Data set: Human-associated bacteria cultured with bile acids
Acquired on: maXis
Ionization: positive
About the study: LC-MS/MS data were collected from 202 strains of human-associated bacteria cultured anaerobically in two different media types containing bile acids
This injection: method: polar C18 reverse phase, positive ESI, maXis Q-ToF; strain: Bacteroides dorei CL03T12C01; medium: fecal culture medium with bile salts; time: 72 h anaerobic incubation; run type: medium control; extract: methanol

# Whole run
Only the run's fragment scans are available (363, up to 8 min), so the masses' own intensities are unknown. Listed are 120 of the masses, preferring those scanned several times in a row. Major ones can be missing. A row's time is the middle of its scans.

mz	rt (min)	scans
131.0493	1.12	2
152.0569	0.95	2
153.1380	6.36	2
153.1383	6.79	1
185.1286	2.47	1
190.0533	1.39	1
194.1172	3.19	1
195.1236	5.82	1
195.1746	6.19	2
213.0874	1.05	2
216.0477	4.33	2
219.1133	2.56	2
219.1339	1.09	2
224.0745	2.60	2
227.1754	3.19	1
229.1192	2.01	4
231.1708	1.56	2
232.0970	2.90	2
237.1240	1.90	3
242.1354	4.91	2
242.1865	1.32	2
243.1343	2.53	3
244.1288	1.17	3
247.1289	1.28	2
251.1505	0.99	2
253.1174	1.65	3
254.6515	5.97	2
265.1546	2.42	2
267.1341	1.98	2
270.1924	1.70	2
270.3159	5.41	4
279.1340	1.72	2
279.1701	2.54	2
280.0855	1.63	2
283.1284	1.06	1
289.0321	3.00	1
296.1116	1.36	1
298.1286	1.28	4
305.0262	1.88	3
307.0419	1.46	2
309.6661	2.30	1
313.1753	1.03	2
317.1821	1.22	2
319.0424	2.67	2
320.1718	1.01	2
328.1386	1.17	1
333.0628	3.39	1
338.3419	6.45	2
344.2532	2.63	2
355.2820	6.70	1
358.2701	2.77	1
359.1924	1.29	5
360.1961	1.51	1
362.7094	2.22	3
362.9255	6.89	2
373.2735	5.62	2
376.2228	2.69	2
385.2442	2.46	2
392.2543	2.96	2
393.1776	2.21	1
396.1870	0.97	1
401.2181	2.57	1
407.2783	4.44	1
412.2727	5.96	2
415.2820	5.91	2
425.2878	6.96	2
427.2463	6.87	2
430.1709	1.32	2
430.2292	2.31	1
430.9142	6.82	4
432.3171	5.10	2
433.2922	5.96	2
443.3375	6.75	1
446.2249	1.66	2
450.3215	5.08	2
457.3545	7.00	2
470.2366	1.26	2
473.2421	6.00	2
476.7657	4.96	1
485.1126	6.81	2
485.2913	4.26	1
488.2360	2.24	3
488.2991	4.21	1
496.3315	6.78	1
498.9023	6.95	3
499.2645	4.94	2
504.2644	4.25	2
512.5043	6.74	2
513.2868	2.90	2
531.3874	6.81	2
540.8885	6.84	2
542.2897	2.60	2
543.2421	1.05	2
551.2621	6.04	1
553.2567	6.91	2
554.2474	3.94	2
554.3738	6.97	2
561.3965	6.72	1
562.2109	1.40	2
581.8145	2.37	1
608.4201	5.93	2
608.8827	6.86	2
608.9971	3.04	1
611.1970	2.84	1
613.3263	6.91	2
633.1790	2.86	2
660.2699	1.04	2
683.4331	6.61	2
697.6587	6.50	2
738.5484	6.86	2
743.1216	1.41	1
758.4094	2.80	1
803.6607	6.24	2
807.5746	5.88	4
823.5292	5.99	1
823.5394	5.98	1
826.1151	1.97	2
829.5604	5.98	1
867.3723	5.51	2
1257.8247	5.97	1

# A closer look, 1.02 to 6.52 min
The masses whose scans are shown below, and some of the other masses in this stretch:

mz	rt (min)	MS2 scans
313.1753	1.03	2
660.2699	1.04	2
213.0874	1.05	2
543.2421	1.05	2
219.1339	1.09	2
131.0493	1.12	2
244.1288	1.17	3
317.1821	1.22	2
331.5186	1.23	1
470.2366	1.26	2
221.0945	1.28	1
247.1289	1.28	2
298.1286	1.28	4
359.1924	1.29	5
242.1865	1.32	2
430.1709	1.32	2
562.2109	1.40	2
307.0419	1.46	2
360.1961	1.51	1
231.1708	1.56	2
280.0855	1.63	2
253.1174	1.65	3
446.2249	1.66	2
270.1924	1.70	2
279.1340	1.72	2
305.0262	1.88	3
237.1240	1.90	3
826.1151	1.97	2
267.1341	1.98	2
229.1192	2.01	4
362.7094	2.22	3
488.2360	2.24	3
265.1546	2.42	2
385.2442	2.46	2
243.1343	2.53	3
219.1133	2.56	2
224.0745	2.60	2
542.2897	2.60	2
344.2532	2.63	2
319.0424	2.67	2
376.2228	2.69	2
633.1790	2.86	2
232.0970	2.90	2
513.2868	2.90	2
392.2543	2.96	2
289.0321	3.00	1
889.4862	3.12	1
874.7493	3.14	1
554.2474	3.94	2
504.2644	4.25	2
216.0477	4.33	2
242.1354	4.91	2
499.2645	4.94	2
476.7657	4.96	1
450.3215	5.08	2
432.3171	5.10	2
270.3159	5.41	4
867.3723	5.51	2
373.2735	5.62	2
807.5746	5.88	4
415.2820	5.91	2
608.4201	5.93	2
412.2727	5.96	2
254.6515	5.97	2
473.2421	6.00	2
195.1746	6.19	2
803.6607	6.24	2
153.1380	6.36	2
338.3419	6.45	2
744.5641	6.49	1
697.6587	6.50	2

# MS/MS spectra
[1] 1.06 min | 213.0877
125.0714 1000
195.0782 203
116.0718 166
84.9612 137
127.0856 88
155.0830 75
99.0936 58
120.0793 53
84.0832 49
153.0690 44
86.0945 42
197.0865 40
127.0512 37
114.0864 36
Ion C9H13N2O4+, likely [M+H]+ of C9H12N2O4; structure open. A better scan would help confirm this.
Peak formulas, by exact mass: m/z 125.0714 C6H9N2O+ loss of C3H4O3 | m/z 127.0856 C6H11N2O+ loss of C3H2O3
Structure candidates for C9H12N2O4 [M+H]+, most likely first: O=C(O)CC1NC(=O)C2CCCN2C1=O 0.47 | none of these 0.53

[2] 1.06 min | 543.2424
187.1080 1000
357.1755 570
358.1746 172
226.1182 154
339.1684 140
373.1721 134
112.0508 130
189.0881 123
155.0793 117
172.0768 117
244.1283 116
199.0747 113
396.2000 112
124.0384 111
Ion C22H35N6O10+, likely [M+H]+ of C22H34N6O10; structure open. A better scan would help confirm this.
Peak formulas, by exact mass: m/z 112.0508 C4H6N3O+ | m/z 124.0384 C6H6NO2+ | m/z 155.0793 C5H9N5O+• | m/z 187.1080 C8H15N2O3+ | m/z 199.0747 C13H11O2+ | m/z 226.1182 C10H16N3O3+ | m/z 244.1283 C10H18N3O4+ | m/z 339.1684 C20H23N2O3+ | m/z 373.1721 C15H25N4O7+

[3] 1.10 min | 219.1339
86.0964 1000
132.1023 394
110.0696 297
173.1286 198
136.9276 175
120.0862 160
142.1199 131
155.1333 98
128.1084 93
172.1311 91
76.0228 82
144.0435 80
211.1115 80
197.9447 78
Ion C9H19N2O4+, likely [M+H]+ of C9H18N2O4; structure open. Class: Carboxylic acids and derivatives.
Peak formulas, by exact mass: m/z 86.0964 C5H12N+ | m/z 132.1023 C6H14NO2+ loss of C3H5NO2 | m/z 173.1286 C8H17N2O2+ loss of CH2O2
Structure candidates for C9H18N2O4 [M+H]+, most likely first: Serylleucine, CC(C)CC(NC(=O)C(N)CO)C(=O)O 0.15 | CC(C)CC(NC(=O)C(O)CN)C(=O)O 0.03 | none of these 0.82

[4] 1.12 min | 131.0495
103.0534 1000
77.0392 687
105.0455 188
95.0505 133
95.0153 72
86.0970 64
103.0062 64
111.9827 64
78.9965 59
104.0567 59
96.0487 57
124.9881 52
Composition C9H7O+; not identified further. A better scan would help confirm this.
Peak formulas, by exact mass: m/z 77.0392 C6H5+ loss of C3H2O | m/z 103.0534 C8H7+ loss of CO

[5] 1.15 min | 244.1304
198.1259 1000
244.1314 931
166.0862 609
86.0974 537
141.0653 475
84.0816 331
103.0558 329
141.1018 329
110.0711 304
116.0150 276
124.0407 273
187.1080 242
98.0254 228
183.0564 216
Precursor loses CH2O2 to 198.1259. Fragments with one fitting formula: 141.0653 C6H9N2O2+, 110.0711 C5H8N3+, 84.0816 C5H10N+. Commonly read as 110.0711 (histidine immonium), 84.0816 (lysine or pipecolate immonium), though other structures fit. No confident formula. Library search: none.

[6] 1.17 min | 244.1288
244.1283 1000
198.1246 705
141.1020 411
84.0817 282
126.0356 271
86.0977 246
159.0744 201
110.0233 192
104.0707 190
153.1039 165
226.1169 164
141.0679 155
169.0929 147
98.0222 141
Best ion formula, uncertain: C10H18N3O4+. Class: Carboxylic acids and derivatives.
Peak formulas, by exact mass: m/z 84.0817 C5H10N+ | m/z 104.0707 C4H10NO2+ | m/z 110.0233 C5H4NO2+ | m/z 141.1020 C7H13N2O+ | m/z 198.1246 C9H16N3O2+ loss of CH2O2 | m/z 244.1283 C10H18N3O4+ precursor
Structure candidates for C10H17N3O4 [M+H]+, most likely first: CC1(C(=O)NCC(=O)NCC(=O)O)CCNC1 0.10 | none of these 0.90

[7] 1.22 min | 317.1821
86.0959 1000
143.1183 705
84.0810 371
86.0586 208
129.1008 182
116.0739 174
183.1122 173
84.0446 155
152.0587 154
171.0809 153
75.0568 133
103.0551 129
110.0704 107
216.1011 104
Ion C13H25N4O5+, likely [M+H]+ of C13H24N4O5; structure open. A better scan would help confirm this.
Peak formulas, by exact mass: m/z 84.0446 C4H6NO+ | m/z 84.0810 C5H10N+ | m/z 86.0959 C5H12N+ | m/z 103.0551 C8H7+ | m/z 110.0704 C5H8N3+ | m/z 143.1183 C7H15N2O+ | m/z 152.0587 C7H8N2O2+• | m/z 183.1122 C9H15N2O2+ | m/z 216.1011 C11H12N4O+•
Structure candidates for C13H24N4O5 [M+H]+, most likely first: Gly-Leu-Gln, CC(C)CC(NC(=O)CN)C(=O)NC(CCC(N)=O)C(=O)O 0.15 | Gly-Ile-Gln, CCC(C)C(NC(=O)CN)C(=O)NC(CCC(N)=O)C(=O)O 0.11 | none of these 0.74

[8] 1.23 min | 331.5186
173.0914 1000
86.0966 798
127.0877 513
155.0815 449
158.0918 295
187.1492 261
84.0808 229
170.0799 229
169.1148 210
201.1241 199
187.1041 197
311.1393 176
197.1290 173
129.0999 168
Fragments with one fitting formula: 86.0966 C5H12N+, 84.0808 C5H10N+. Commonly read as 86.0966 (leucine or isoleucine immonium), 84.0808 (lysine or pipecolate immonium), though other structures fit. No confident formula. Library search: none.

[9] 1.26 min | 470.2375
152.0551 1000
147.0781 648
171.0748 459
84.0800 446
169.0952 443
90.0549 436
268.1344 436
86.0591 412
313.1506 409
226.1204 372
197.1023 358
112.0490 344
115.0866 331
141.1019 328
Fragments with one fitting formula: 115.0866 C5H11N2O+, 90.0549 C3H8NO2+, 86.0591 C4H8NO+, 84.0800 C5H10N+. Commonly read as 84.0800 (lysine or pipecolate immonium), though other structures fit. No confident formula. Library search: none.

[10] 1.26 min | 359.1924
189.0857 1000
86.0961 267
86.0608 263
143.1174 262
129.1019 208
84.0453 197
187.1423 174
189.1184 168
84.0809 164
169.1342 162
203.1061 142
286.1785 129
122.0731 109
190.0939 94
Best ion formula, uncertain: C15H27N4O6+. A better scan would help confirm this.
Peak formulas, by exact mass: m/z 84.0453 C4H6NO+ | m/z 84.0809 C5H10N+ | m/z 86.0608 C4H8NO+ | m/z 86.0961 C5H12N+ | m/z 122.0731 C8H10O+• | m/z 129.1019 C6H13N2O+ | m/z 143.1174 C7H15N2O+ | m/z 169.1342 C9H17N2O+ | m/z 203.1061 C13H15O2+
Structure candidates for C15H26N4O6 [M+H]+, most likely first: CCC(C)C(NC(=O)CNC(=O)CNC(=O)C(C)NC(C)=O)C(=O)O (in silico) 0.08 | COC(=O)C(C)NC(=O)C(C)NC(=O)C(C)NC(=O)C(C)NC(C)=O 0.03 | none of these 0.89

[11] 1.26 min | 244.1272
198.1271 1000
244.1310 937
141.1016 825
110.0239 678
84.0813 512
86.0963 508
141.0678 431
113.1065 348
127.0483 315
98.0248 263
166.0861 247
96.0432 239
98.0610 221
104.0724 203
Fragments with one fitting formula: 113.1065 C6H13N2+, 86.0963 C5H12N+, 84.0813 C5H10N+. Commonly read as 86.0963 (leucine or isoleucine immonium), 84.0813 (lysine or pipecolate immonium), though other structures fit. No confident formula. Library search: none.

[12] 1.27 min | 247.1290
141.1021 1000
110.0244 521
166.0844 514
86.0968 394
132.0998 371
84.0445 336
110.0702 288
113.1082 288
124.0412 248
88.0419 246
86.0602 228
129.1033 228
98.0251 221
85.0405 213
Ion C10H19N2O5+, likely [M+H]+ of C10H18N2O5; structure open. Class: Carboxylic acids and derivatives.
Peak formulas, by exact mass: m/z 84.0445 C4H6NO+ | m/z 85.0405 C3H5N2O+ | m/z 86.0602 C4H8NO+ | m/z 86.0968 C5H12N+ | m/z 110.0244 C5H4NO2+ | m/z 113.1082 C6H13N2+ | m/z 141.1021 C7H13N2O+
Structure candidates for C10H18N2O5 [M+H]+, most likely first: aspartylleucine, CC(C)CC(NC(=O)C(N)CC(=O)O)C(=O)O 0.20 | Asp-Ile, CCC(C)C(NC(=O)C(N)CC(=O)O)C(=O)O 0.15 | 2-[(2-amino-3-carboxypropanoyl)amino]hexanoic acid, CCCCC(NC(=O)C(N)CC(=O)O)C(=O)O 0.05 | none of these 0.60

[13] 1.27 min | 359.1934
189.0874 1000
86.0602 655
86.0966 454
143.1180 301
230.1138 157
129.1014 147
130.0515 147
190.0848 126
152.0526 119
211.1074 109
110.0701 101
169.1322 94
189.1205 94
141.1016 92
Best ion formula, uncertain: C15H27N4O6+. A better scan would help confirm this.
Peak formulas, by exact mass: m/z 86.0602 C4H8NO+ | m/z 86.0966 C5H12N+ | m/z 129.1014 C6H13N2O+ | m/z 130.0515 C8H6N2+• | m/z 141.1016 C7H13N2O+ | m/z 143.1180 C7H15N2O+ | m/z 189.0874 C7H13N2O4+ | m/z 190.0848 C9H10N4O+• | m/z 211.1074 C10H15N2O3+ | m/z 230.1138 C9H16N3O4+
Structure candidates for C15H26N4O6 [M+H]+, most likely first: CCC(C)C(NC(=O)CNC(=O)CNC(=O)C(C)NC(C)=O)C(=O)O (in silico) 0.08 | COC(=O)C(C)NC(=O)C(C)NC(=O)C(C)NC(=O)C(C)NC(C)=O 0.03 | none of these 0.89

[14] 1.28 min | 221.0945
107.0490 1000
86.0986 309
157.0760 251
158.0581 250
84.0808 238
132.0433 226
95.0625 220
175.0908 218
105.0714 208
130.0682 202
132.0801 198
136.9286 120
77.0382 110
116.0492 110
Fragments with one fitting formula: 84.0808 C5H10N+, 77.0382 C6H5+. Commonly read as 84.0808 (lysine or pipecolate immonium), though other structures fit. No confident formula. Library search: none.

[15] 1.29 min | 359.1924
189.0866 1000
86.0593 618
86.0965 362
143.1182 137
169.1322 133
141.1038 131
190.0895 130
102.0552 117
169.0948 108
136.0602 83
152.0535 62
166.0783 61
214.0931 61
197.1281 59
Best ion formula, uncertain: C15H27N4O6+. A better scan would help confirm this.
Peak formulas, by exact mass: m/z 86.0593 C4H8NO+ | m/z 86.0965 C5H12N+ | m/z 102.0552 C4H8NO2+ | m/z 136.0602 C4H10NO4+ | m/z 143.1182 C7H15N2O+ | m/z 189.0866 C7H13N2O4+ | m/z 197.1281 C10H17N2O2+
Structure candidates for C15H26N4O6 [M+H]+, most likely first: CCC(C)C(NC(=O)CNC(=O)CNC(=O)C(C)NC(C)=O)C(=O)O (in silico) 0.08 | COC(=O)C(C)NC(=O)C(C)NC(=O)C(C)NC(=O)C(C)NC(C)=O 0.03 | none of these 0.89

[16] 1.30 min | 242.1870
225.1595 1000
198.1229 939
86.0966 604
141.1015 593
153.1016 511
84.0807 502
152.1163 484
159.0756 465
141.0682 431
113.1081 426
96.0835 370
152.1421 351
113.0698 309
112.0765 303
Best ion formula, uncertain: C12H24N3O2+.

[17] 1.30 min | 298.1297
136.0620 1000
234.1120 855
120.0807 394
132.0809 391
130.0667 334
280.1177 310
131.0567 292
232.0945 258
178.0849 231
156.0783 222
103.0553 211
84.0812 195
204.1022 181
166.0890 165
Ion C14H20NO6+, likely [M+H]+ of C14H19NO6; structure open.
Peak formulas, by exact mass: m/z 84.0812 C5H10N+ | m/z 120.0807 C8H10N+ | m/z 132.0809 C9H10N+ | m/z 204.1022 C12H14NO2+ loss of C2H6O4 | m/z 234.1120 C13H16NO3+ loss of CH2O2 + H2O | m/z 280.1177 C14H18NO5+ loss of H2O
Structure candidates for C14H19NO6 [M+H]+, most likely first: O=C(O)C(Cc1ccccc1)NCC(=O)C(O)C(O)CO 0.22 | O=C(O)C(Cc1ccccc1)NCC1(O)OCC(O)C1O 0.10 | O=CC(NC(Cc1ccccc1)C(=O)O)C(O)C(O)CO (in silico) 0.03 | none of these 0.65

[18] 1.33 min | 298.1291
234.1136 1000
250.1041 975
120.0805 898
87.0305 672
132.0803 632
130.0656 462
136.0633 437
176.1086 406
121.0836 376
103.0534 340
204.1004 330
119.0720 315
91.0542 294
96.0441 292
Ion C14H20NO6+, likely [M+H]+ of C14H19NO6; structure open.
Peak formulas, by exact mass: m/z 91.0542 C7H7+ | m/z 96.0441 C5H6NO+ | m/z 103.0534 C8H7+ | m/z 119.0720 C8H9N+• | m/z 120.0805 C8H10N+ | m/z 130.0656 C9H8N+ | m/z 132.0803 C9H10N+ | m/z 234.1136 C13H16NO3+ loss of CH2O2 + H2O
Structure candidates for C14H19NO6 [M+H]+, most likely first: O=C(O)C(Cc1ccccc1)NCC(=O)C(O)C(O)CO 0.22 | O=C(O)C(Cc1ccccc1)NCC1(O)OCC(O)C1O 0.10 | O=CC(NC(Cc1ccccc1)C(=O)O)C(O)C(O)CO (in silico) 0.03 | none of these 0.65

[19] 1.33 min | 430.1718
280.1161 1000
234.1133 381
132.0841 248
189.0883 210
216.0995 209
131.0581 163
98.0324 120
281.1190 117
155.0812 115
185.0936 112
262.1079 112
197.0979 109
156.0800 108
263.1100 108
Ion C19H28NO10+, likely [M+H]+ of C19H27NO10; structure open. A better scan would help confirm this.
Peak formulas, by exact mass: m/z 156.0800 C11H10N+ | m/z 234.1133 C13H16NO3+ | m/z 262.1079 C14H16NO4+

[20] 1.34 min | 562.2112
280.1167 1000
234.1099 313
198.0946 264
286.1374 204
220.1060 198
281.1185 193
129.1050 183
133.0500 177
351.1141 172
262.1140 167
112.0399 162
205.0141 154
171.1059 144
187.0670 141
Best ion formula, uncertain: C24H36NO14+. A better scan would help confirm this.

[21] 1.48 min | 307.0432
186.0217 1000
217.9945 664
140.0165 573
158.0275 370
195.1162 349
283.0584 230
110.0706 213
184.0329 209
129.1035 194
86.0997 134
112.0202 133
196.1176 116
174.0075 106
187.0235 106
Best ion formula, uncertain: C10H15N2O5S2+. A better scan would help confirm this.
Peak formulas, by exact mass: m/z 140.0165 C6H6NOS+ | m/z 158.0275 C6H8NO2S+ | m/z 186.0217 C7H8NO3S+ | m/z 217.9945 C7H8NO3S2+ loss of C3H7NO2

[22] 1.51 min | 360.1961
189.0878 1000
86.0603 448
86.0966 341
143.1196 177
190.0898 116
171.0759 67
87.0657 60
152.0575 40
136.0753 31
Fragments with one fitting formula: 171.0759 C7H11N2O3+, 86.0966 C5H12N+, 86.0603 C4H8NO+. Commonly read as 86.0966 (leucine or isoleucine immonium), though other structures fit. No confident formula. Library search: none.

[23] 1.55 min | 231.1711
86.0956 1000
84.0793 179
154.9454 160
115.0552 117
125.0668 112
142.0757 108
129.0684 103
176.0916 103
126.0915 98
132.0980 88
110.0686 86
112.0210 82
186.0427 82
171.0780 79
Best ion formula, uncertain: C11H23N2O3+. Class: Carboxylic acids and derivatives.
Peak formulas, by exact mass: m/z 86.0956 C5H12N+ | m/z 115.0552 C9H7+ | m/z 126.0915 C7H12NO+

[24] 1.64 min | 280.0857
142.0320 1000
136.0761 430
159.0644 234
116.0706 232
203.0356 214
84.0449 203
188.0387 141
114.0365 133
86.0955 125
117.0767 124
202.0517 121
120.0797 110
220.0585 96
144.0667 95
Ion C10H18NO6S+, likely [M+H]+ of C10H17NO6S; structure open. Class: Carboxylic acids and derivatives. A better scan would help confirm this.
Peak formulas, by exact mass: m/z 84.0449 C4H6NO+ | m/z 86.0955 C5H12N+ | m/z 114.0365 C5H8NS+ | m/z 116.0706 C5H10NO2+ | m/z 136.0761 C8H10NO+ | m/z 142.0320 C6H8NOS+ | m/z 159.0644 C7H11O4+
Structure candidates for C10H17NO6S [M+H]+, most likely first: COC(=O)CCC(NC(CS)C(=O)O)C(=O)OC (in silico) 0.17 | O=C(O)CCCC(NC(CCS)C(=O)O)C(=O)O 0.03 | none of these 0.80

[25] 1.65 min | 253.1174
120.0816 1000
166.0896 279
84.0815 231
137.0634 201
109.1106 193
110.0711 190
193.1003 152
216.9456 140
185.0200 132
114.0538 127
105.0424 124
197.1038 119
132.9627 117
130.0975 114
Composition C12H17N2O4+; not identified further. A better scan would help confirm this. Much of the strong signal is not assigned to this ion.

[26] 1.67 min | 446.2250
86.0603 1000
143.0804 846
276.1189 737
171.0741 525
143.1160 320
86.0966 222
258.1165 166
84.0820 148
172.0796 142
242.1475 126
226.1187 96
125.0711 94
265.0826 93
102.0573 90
Ion C18H32N5O8+, likely [M+H]+ of C18H31N5O8; structure open. A better scan would help confirm this.
Peak formulas, by exact mass: m/z 86.0603 C4H8NO+ | m/z 86.0966 C5H12N+ | m/z 125.0711 C6H9N2O+ | m/z 171.0741 C5H9N5O2+• | m/z 226.1187 C10H16N3O3+ | m/z 276.1189 C10H18N3O6+

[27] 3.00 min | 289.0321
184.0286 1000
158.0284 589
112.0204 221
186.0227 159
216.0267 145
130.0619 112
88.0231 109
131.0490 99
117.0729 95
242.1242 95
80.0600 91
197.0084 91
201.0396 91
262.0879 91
No confident formula. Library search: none.

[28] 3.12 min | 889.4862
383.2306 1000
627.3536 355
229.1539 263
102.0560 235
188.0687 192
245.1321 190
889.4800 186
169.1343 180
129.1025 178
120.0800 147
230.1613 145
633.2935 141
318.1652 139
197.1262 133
Ion C46H65N8O10+, likely [M+H]+ of C46H64N8O10; structure open. Class: Carboxylic acids and derivatives. A better scan would help confirm this.
Peak formulas, by exact mass: m/z 120.0800 C8H10N+ | m/z 129.1025 C6H13N2O+ | m/z 169.1343 C9H17N2O+ | m/z 188.0687 C7H6N7+ | m/z 229.1539 C11H21N2O3+ | m/z 230.1613 C9H20N5O2+ | m/z 318.1652 C13H24N3O6+ | m/z 633.2935 C34H41N4O8+ | m/z 889.4800 C46H65N8O10+ precursor
Structure candidates for C46H64N8O10 [M+H]+, most likely first: CCC(C)C(NC(=O)C1CCCN1C(=O)CNC(=O)C1CCCN1C(=O)C(Cc1ccccc1)NC(=O)C1CCCN1C(=O)C(Cc1ccc(O)cc1)NC(=O)C(N)C(C)C)C(=O)O 0.31 | none of these 0.69

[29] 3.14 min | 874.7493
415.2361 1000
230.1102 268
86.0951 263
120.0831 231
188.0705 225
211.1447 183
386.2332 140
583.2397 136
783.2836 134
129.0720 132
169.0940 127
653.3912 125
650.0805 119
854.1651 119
No confident formula. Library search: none.

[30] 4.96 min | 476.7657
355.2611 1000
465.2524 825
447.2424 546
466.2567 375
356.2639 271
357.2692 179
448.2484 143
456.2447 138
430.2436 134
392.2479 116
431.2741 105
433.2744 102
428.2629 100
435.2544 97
No confident formula. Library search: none.

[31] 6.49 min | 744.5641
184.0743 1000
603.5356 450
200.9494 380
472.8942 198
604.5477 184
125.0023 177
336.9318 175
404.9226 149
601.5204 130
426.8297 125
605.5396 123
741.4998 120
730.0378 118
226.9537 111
Likely the lipid SM 35:4;O3 (C40H75N2O7P, [M+NH4]+).

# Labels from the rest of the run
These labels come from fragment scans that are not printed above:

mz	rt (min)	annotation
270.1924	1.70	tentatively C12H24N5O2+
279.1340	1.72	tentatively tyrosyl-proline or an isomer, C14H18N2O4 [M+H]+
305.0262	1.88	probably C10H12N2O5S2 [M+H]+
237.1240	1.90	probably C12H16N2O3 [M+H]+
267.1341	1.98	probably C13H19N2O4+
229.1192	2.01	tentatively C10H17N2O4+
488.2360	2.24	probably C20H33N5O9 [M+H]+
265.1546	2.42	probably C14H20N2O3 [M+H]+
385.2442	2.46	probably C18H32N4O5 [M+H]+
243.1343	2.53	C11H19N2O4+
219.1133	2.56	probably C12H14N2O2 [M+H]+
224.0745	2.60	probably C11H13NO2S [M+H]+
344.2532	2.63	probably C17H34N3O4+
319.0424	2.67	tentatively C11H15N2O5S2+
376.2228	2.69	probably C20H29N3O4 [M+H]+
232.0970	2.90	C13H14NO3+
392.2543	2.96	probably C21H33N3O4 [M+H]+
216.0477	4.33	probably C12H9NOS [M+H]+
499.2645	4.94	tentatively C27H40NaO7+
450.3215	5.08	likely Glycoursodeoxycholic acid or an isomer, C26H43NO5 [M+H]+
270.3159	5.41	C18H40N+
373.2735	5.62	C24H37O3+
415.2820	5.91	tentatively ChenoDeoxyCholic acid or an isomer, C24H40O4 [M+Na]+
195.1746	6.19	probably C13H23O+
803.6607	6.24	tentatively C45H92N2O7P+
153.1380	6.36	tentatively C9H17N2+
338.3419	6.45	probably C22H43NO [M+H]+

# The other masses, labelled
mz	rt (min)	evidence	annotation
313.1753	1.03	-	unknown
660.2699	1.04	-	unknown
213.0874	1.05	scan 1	probably C9H12N2O4 [M+H]+
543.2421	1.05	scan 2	probably C22H34N6O10 [M+H]+
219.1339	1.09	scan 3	probably C9H18N2O4 [M+H]+
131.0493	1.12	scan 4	probably C9H7O+
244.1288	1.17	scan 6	tentatively C10H18N3O4+
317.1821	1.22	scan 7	probably C13H24N4O5 [M+H]+
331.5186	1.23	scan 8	unknown
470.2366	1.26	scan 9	unknown
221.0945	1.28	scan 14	unknown
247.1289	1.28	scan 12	probably C10H18N2O5 [M+H]+
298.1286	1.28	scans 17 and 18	probably C14H19NO6 [M+H]+
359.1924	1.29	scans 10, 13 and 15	tentatively C15H27N4O6+
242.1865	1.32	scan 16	tentatively C12H24N3O2+
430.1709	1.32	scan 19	probably C19H27NO10 [M+H]+
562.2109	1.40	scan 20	tentatively C24H36NO14+
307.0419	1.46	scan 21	tentatively C10H15N2O5S2+
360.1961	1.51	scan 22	unknown
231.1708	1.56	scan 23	tentatively C11H23N2O3+
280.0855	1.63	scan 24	probably C10H17NO6S [M+H]+
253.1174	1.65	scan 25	probably C12H17N2O4+ (the spectrum may be mixed)
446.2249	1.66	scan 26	probably C18H31N5O8 [M+H]+
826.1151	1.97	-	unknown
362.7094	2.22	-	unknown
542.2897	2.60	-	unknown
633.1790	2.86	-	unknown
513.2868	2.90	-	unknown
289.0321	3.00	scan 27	unknown
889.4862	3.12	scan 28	probably C46H64N8O10 [M+H]+
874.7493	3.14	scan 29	unknown
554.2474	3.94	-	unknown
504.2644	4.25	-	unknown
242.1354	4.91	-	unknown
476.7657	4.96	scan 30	unknown
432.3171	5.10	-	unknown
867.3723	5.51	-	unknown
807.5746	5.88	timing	probably [2M+Na]+ of the molecule that gives 415.2820 (tentatively ChenoDeoxyCholic acid or an isomer)
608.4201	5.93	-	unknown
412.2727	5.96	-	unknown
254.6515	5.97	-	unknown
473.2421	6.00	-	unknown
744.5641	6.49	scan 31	likely SM 35:4;O3, C40H75N2O7P [M+NH4]+
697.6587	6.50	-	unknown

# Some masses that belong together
- At 5.91 min, 2 masses probably come from one molecule, tentatively ChenoDeoxyCholic acid or an isomer (C24H40O4): 415.2820 [M+Na]+ and 807.5746 [2M+Na]+.